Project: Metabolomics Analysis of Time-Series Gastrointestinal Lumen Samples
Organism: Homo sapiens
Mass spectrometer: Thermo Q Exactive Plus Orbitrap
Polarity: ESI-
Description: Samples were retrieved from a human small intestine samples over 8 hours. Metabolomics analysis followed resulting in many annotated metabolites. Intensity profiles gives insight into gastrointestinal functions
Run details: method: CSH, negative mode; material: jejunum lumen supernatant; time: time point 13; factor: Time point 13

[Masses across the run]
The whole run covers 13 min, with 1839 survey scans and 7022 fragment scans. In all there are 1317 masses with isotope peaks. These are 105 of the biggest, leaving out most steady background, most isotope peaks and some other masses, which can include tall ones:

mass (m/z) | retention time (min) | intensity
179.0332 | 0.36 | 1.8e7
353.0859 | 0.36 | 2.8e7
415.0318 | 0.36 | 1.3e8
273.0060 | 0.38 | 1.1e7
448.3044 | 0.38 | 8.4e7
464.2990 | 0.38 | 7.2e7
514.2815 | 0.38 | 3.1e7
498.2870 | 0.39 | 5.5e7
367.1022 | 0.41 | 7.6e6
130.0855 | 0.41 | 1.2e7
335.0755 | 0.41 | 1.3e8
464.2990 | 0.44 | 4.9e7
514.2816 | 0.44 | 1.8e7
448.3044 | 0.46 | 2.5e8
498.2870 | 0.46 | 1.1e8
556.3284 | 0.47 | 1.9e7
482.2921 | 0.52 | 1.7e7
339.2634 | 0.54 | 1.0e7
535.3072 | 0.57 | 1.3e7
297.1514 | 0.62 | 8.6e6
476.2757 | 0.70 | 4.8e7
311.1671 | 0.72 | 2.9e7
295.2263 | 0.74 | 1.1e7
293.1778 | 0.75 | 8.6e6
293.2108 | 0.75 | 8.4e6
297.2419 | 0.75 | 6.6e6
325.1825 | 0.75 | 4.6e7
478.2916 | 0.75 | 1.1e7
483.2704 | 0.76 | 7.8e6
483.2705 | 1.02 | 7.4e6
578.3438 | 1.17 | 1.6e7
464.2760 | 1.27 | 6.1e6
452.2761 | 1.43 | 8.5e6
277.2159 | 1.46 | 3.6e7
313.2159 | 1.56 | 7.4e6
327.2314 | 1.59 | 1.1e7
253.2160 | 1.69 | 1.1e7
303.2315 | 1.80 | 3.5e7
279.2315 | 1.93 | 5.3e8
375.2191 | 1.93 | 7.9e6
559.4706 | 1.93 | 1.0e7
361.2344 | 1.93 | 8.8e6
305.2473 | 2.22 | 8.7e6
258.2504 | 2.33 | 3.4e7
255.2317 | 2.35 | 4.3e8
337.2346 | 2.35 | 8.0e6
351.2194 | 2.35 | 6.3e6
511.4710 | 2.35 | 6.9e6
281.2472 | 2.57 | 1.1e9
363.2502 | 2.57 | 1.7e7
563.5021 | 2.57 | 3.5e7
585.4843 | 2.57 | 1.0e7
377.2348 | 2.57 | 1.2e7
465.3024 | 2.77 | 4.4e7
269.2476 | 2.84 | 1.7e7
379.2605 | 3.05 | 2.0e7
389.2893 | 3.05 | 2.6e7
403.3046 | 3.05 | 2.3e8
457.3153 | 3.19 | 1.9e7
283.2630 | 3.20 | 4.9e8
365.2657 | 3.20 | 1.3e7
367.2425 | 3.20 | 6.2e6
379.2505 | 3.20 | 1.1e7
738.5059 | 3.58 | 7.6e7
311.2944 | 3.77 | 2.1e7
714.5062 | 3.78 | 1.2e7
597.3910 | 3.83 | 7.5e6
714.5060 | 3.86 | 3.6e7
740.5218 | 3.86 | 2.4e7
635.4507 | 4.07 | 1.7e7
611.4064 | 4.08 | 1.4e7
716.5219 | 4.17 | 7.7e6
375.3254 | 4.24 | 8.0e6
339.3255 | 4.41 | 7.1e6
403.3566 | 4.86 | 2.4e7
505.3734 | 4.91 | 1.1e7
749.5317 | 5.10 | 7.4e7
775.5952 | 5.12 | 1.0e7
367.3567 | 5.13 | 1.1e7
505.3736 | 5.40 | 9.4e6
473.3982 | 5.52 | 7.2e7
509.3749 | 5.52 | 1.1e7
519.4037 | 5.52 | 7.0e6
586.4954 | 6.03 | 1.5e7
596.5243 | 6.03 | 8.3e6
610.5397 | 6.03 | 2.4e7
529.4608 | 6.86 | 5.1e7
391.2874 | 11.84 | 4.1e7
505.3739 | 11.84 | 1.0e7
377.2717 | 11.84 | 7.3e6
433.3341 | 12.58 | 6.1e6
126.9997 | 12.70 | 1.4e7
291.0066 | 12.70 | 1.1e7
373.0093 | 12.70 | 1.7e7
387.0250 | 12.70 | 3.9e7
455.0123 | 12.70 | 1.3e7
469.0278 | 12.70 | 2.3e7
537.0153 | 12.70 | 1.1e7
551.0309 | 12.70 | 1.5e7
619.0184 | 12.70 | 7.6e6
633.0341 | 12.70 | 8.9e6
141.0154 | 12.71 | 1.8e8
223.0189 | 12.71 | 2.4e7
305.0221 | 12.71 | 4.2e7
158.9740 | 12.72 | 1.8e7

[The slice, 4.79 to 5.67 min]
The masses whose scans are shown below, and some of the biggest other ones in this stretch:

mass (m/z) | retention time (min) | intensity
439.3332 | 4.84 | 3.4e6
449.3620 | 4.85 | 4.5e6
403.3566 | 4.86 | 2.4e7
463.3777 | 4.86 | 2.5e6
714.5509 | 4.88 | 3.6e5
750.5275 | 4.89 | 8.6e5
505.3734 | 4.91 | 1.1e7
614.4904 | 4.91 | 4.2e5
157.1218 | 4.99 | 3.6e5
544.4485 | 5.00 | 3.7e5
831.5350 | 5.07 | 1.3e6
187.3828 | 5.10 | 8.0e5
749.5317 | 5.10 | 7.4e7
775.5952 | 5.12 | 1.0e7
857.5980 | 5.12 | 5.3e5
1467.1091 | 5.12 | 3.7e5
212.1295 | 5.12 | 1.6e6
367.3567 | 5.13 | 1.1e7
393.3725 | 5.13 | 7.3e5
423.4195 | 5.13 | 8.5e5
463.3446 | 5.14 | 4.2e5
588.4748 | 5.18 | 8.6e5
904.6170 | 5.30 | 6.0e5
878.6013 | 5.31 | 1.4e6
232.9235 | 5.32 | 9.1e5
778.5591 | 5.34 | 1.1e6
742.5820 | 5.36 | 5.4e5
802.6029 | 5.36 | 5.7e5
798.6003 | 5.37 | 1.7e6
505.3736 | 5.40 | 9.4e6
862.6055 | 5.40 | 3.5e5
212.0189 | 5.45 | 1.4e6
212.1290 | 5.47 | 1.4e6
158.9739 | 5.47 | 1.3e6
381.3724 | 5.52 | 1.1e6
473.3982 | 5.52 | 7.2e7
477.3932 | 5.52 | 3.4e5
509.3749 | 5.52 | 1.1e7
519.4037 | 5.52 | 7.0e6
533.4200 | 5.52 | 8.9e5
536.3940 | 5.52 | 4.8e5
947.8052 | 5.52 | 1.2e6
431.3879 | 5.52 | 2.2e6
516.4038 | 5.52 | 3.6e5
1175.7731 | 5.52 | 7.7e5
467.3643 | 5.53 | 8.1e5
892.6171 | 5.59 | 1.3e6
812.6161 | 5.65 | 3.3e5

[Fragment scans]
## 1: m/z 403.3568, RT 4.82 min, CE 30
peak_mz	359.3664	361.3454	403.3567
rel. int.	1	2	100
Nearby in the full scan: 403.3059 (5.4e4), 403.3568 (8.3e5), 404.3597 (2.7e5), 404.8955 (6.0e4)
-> Fragments: 361.3454 C25H45O-, 359.3664 C26H47-. Ion formula C27H47O2-; adduct and structure open.

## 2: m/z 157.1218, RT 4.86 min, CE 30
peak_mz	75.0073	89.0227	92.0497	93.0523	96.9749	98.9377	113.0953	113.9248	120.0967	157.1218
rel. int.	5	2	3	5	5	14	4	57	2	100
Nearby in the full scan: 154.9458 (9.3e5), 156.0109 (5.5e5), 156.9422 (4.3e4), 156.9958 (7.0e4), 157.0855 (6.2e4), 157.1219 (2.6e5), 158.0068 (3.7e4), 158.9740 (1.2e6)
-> No confident formula. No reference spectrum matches.

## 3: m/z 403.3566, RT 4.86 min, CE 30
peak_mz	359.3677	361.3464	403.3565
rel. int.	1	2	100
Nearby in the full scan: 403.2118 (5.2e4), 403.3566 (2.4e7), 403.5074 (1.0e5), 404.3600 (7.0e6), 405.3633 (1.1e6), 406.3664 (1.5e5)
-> Assigned product ions: 361.3464 C25H45O-, 359.3677 C26H47-. Ion formula C27H47O2-; adduct and structure open.

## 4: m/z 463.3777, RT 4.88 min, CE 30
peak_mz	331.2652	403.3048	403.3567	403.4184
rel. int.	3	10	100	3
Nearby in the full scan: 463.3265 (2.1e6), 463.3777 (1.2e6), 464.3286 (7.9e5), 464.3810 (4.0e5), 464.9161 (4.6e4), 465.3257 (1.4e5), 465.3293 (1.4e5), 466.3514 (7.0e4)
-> Ion formula C29H51O4-; adduct and structure open. Another ion of the same compound would help confirm this.

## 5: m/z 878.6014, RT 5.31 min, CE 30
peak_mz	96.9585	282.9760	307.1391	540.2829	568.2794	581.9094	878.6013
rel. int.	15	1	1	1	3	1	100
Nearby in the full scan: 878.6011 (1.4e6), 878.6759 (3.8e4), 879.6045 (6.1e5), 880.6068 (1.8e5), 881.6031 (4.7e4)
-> C46H88NO12S-; most likely C46H89NO12S as [M-H]-. No structure assigned.

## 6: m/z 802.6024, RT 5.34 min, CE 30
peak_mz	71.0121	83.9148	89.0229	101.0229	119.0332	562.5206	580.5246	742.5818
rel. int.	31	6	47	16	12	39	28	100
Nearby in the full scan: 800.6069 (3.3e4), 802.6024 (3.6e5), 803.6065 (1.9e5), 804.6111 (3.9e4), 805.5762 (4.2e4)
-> Peaks explained: 742.5818 C42H80NO9-, 580.5246 C36H70NO4-, 119.0332 C4H7O4-, 101.0229 C4H5O3-, 89.0229 C3H5O3-. C44H84NO11-; most likely C42H81NO9 as [M+CH3COO]-. No structure assigned.

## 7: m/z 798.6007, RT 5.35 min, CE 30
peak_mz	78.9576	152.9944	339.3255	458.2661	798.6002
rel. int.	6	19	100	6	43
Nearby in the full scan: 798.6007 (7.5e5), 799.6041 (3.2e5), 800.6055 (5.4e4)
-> Fragments: 339.3255 C22H43O2-, 152.9944 C3H6O5P-. C45H85NO8P-; most likely C45H86NO8P as [M-H]-. No structure assigned.
Possible structures for C45H86NO8P [M-H]- (probability):
- CCCCCC=CCC=CCCCCCCCC(=O)NCCOP(=O)(O)OCC(O)COC(=O)CCCCCCCCCCCCCCCCCCCCC (0.44)
- CCCC=CCC=CCCCCCCCC(=O)NCCOP(=O)(O)OCC(O)COC(=O)CCCCCCCCCCCCCCCCCCCCCCC (0.06)
- CCCCCC=CCC=CCCCCCCCCCCCC(=O)NCCOP(=O)(O)OCC(O)COC(=O)CCCCCCCCCCCCCCCCC (0.04)
- CCCCC=CCC=CCCCCCCCC(=O)NCCOP(=O)(O)OCC(O)COC(=O)CCCCCCCCCCCCCCCCCCCCCC (0.03)
- none of these (0.43)

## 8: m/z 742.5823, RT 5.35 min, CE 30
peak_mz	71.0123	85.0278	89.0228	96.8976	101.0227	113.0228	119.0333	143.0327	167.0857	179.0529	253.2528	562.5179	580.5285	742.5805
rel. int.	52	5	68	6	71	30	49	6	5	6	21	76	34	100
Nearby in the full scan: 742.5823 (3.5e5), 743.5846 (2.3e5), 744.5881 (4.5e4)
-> Appears at about the same time as scan 6, and together they fit one molecule, C42H81NO9, as [M+CH3COO]- there and [M-H]- here. Fragment formulas: 562.5179 C36H68NO3-, 101.0227 C4H5O3-. [M-H]- of HexCer 36:1;O3, C42H81NO9.

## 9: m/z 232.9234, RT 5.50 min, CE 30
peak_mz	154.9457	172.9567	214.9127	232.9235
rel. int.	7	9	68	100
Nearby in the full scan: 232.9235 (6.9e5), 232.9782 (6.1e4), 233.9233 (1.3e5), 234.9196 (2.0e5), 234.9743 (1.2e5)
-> Reads as inorganic or metal-containing ion.

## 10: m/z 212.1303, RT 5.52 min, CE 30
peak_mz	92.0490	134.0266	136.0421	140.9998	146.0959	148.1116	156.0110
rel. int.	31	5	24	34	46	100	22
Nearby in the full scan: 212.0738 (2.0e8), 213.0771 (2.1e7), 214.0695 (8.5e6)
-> No confident formula. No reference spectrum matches. The spectrum may be mixed.

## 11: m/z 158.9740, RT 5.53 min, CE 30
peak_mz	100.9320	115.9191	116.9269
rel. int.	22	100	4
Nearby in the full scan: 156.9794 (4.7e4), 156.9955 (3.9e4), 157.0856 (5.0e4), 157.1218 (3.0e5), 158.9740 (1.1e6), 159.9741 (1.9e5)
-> Reads as inorganic or metal-containing ion.

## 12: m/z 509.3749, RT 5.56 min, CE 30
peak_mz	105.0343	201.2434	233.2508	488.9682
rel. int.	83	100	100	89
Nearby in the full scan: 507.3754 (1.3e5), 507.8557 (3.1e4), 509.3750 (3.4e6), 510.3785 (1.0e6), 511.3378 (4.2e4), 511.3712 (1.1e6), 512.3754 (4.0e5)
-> Tentative composition C31H54ClO3-. Another ion of the same compound would help confirm this. Much of the strong signal is not assigned to this ion.

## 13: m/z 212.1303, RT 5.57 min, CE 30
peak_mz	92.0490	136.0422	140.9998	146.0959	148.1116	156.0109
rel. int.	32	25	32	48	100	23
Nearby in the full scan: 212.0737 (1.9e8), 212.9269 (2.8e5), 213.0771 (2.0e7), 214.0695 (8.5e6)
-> No confident formula. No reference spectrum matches. The spectrum may be mixed.

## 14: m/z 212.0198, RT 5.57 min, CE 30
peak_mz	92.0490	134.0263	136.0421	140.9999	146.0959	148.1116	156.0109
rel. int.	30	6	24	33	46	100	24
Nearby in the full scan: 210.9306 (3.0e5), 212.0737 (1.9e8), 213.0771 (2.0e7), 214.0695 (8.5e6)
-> No confident formula. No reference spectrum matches. The spectrum may be mixed.

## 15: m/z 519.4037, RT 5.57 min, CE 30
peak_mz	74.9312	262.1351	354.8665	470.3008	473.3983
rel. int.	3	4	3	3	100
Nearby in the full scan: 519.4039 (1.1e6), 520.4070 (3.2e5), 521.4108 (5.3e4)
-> Elutes with scan 12, and the two masses fit one molecule, C31H54O3, as [M+Cl]- there and [M+HCOO]- here. The ion is then C32H55O5-.

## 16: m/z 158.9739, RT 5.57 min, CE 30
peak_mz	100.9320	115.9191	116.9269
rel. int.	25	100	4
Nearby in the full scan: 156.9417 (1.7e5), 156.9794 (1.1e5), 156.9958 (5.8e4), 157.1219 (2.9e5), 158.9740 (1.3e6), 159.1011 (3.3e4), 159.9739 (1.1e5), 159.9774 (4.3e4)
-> Reads as inorganic or metal-containing ion.

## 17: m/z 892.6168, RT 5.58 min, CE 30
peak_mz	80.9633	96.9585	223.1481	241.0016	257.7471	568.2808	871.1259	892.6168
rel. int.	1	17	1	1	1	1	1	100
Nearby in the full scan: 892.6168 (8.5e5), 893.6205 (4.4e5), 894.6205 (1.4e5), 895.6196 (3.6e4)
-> Assigned product ions: 241.0016 C6H9O8S-, 223.1481 C17H19-, 96.9585 HO4S-. C47H90NO12S-; most likely C47H91NO12S as [M-H]-. No structure assigned.

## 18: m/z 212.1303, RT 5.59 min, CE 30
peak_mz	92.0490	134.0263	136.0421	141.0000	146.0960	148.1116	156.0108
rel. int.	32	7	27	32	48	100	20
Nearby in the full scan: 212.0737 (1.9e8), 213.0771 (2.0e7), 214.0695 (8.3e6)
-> No confident formula. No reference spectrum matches. The spectrum may be mixed.

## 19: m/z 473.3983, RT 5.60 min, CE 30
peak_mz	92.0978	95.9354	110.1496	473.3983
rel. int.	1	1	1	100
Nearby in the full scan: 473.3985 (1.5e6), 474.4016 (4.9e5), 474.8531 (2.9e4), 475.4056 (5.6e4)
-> Appears at about the same time as scan 12, and together they fit one molecule, C31H54O3, as [M+Cl]- there and [M-H]- here. That would make the ion C31H53O3-.

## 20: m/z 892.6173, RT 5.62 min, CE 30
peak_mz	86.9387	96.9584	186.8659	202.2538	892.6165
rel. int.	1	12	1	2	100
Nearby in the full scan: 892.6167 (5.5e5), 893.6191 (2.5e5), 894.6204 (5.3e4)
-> Probably SHexCer 41:1;O3, C47H91NO12S, as [M-H]-.

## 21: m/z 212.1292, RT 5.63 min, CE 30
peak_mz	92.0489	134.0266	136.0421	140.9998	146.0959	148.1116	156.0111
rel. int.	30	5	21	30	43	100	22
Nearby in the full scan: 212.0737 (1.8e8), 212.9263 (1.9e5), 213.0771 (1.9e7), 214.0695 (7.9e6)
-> Losses from the precursor: CH2O2 + H2O to 148.1116. Formula candidates: C11H18NO3-, score 0.62. If right, neutral C11H19NO3, [M-H]-. Under C11H18NO3-: fragments: 148.1116 C10H14N-, 146.0959 C10H12N-, 92.0489 C6H6N-. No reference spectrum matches. The spectrum may be mixed.

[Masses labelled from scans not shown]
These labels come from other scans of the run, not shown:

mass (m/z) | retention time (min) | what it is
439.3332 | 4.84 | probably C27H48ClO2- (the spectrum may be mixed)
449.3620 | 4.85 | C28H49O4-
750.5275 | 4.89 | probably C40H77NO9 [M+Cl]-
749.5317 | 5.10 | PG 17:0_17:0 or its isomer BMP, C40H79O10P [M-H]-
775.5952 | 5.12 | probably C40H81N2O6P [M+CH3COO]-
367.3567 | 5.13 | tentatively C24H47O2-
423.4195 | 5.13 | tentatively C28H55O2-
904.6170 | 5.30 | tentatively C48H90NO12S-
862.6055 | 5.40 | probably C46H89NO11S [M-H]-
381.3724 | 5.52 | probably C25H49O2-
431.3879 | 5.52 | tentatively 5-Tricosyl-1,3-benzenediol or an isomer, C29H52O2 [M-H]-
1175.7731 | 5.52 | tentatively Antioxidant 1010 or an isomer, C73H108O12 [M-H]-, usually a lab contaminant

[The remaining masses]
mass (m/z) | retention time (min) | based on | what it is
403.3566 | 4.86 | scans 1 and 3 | C27H47O2-
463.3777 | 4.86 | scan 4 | probably C29H51O4-
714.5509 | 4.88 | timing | probably [M-H]- of the molecule that gives 750.5275 (C40H77NO9)
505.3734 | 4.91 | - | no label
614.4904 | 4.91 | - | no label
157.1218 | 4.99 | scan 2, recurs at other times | no label (perhaps background, or a peak's tail)
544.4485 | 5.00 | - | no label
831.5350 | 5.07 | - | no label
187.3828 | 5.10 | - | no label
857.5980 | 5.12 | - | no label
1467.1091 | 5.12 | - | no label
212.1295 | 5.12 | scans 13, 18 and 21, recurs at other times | no label (perhaps background, or a peak's tail)
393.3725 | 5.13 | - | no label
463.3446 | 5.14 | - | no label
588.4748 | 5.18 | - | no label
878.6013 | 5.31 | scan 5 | probably C46H89NO12S [M-H]-
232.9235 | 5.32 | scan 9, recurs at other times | probably an inorganic or metal-containing ion (perhaps background, or a peak's tail)
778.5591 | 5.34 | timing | probably [M+Cl]- of the molecule that gives 742.5820 (HexCer 36:1;O3)
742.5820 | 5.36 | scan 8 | HexCer 36:1;O3, C42H81NO9 [M-H]-
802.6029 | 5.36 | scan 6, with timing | probably [M+CH3COO]- of the molecule that gives 742.5820 (HexCer 36:1;O3)
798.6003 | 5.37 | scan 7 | probably C45H86NO8P [M-H]-
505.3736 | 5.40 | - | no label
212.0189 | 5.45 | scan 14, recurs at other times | no label (perhaps background, or a peak's tail)
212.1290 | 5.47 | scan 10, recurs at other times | no label (perhaps background, or a peak's tail)
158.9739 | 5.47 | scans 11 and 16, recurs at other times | probably an inorganic or metal-containing ion (perhaps background, or a peak's tail)
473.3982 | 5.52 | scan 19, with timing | probably [M-H]- of the molecule that gives 509.3749 (tentatively C31H54O3)
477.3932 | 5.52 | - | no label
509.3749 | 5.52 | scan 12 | tentatively C31H54ClO3- (the spectrum may be mixed), which with 473.3982, 519.4037, 533.4200, 536.3940 and 947.8052 fits [M+Cl]- of C31H54O3
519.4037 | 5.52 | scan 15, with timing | probably [M+HCOO]- of the molecule that gives 509.3749 (tentatively C31H54O3)
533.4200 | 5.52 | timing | probably [M+CH3COO]- of the molecule that gives 509.3749 (tentatively C31H54O3)
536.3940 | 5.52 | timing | probably [M+NO3]- of the molecule that gives 509.3749 (tentatively C31H54O3)
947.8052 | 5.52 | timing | probably [2M-H]- of the molecule that gives 509.3749 (tentatively C31H54O3)
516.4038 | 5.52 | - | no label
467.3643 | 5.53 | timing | probably [M+Cl]- of the molecule that gives 431.3879 (tentatively 5-Tricosyl-1,3-benzenediol or an isomer)
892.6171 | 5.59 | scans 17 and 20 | likely SHexCer 41:1;O3, C47H91NO12S [M-H]-
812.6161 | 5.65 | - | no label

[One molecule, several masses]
- At 4.89 min, 2 masses probably come from one molecule, C40H77NO9: 750.5275 [M+Cl]- and 714.5509 [M-H]-.
- At 5.36 min, 3 masses probably come from one molecule, HexCer 36:1;O3 (C42H81NO9): 742.5820 [M-H]-, 802.6029 [M+CH3COO]- and 778.5591 [M+Cl]-.
- At 5.52 min, 6 masses probably come from one molecule, C31H54O3: 509.3749 [M+Cl]-, 473.3982 [M-H]-, 519.4037 [M+HCOO]-, 533.4200 [M+CH3COO]-, 536.3940 [M+NO3]- and 947.8052 [2M-H]-.
- At 5.52 min, 2 masses probably come from one molecule, tentatively 5-Tricosyl-1,3-benzenediol or an isomer (C29H52O2): 431.3879 [M-H]- and 467.3643 [M+Cl]-.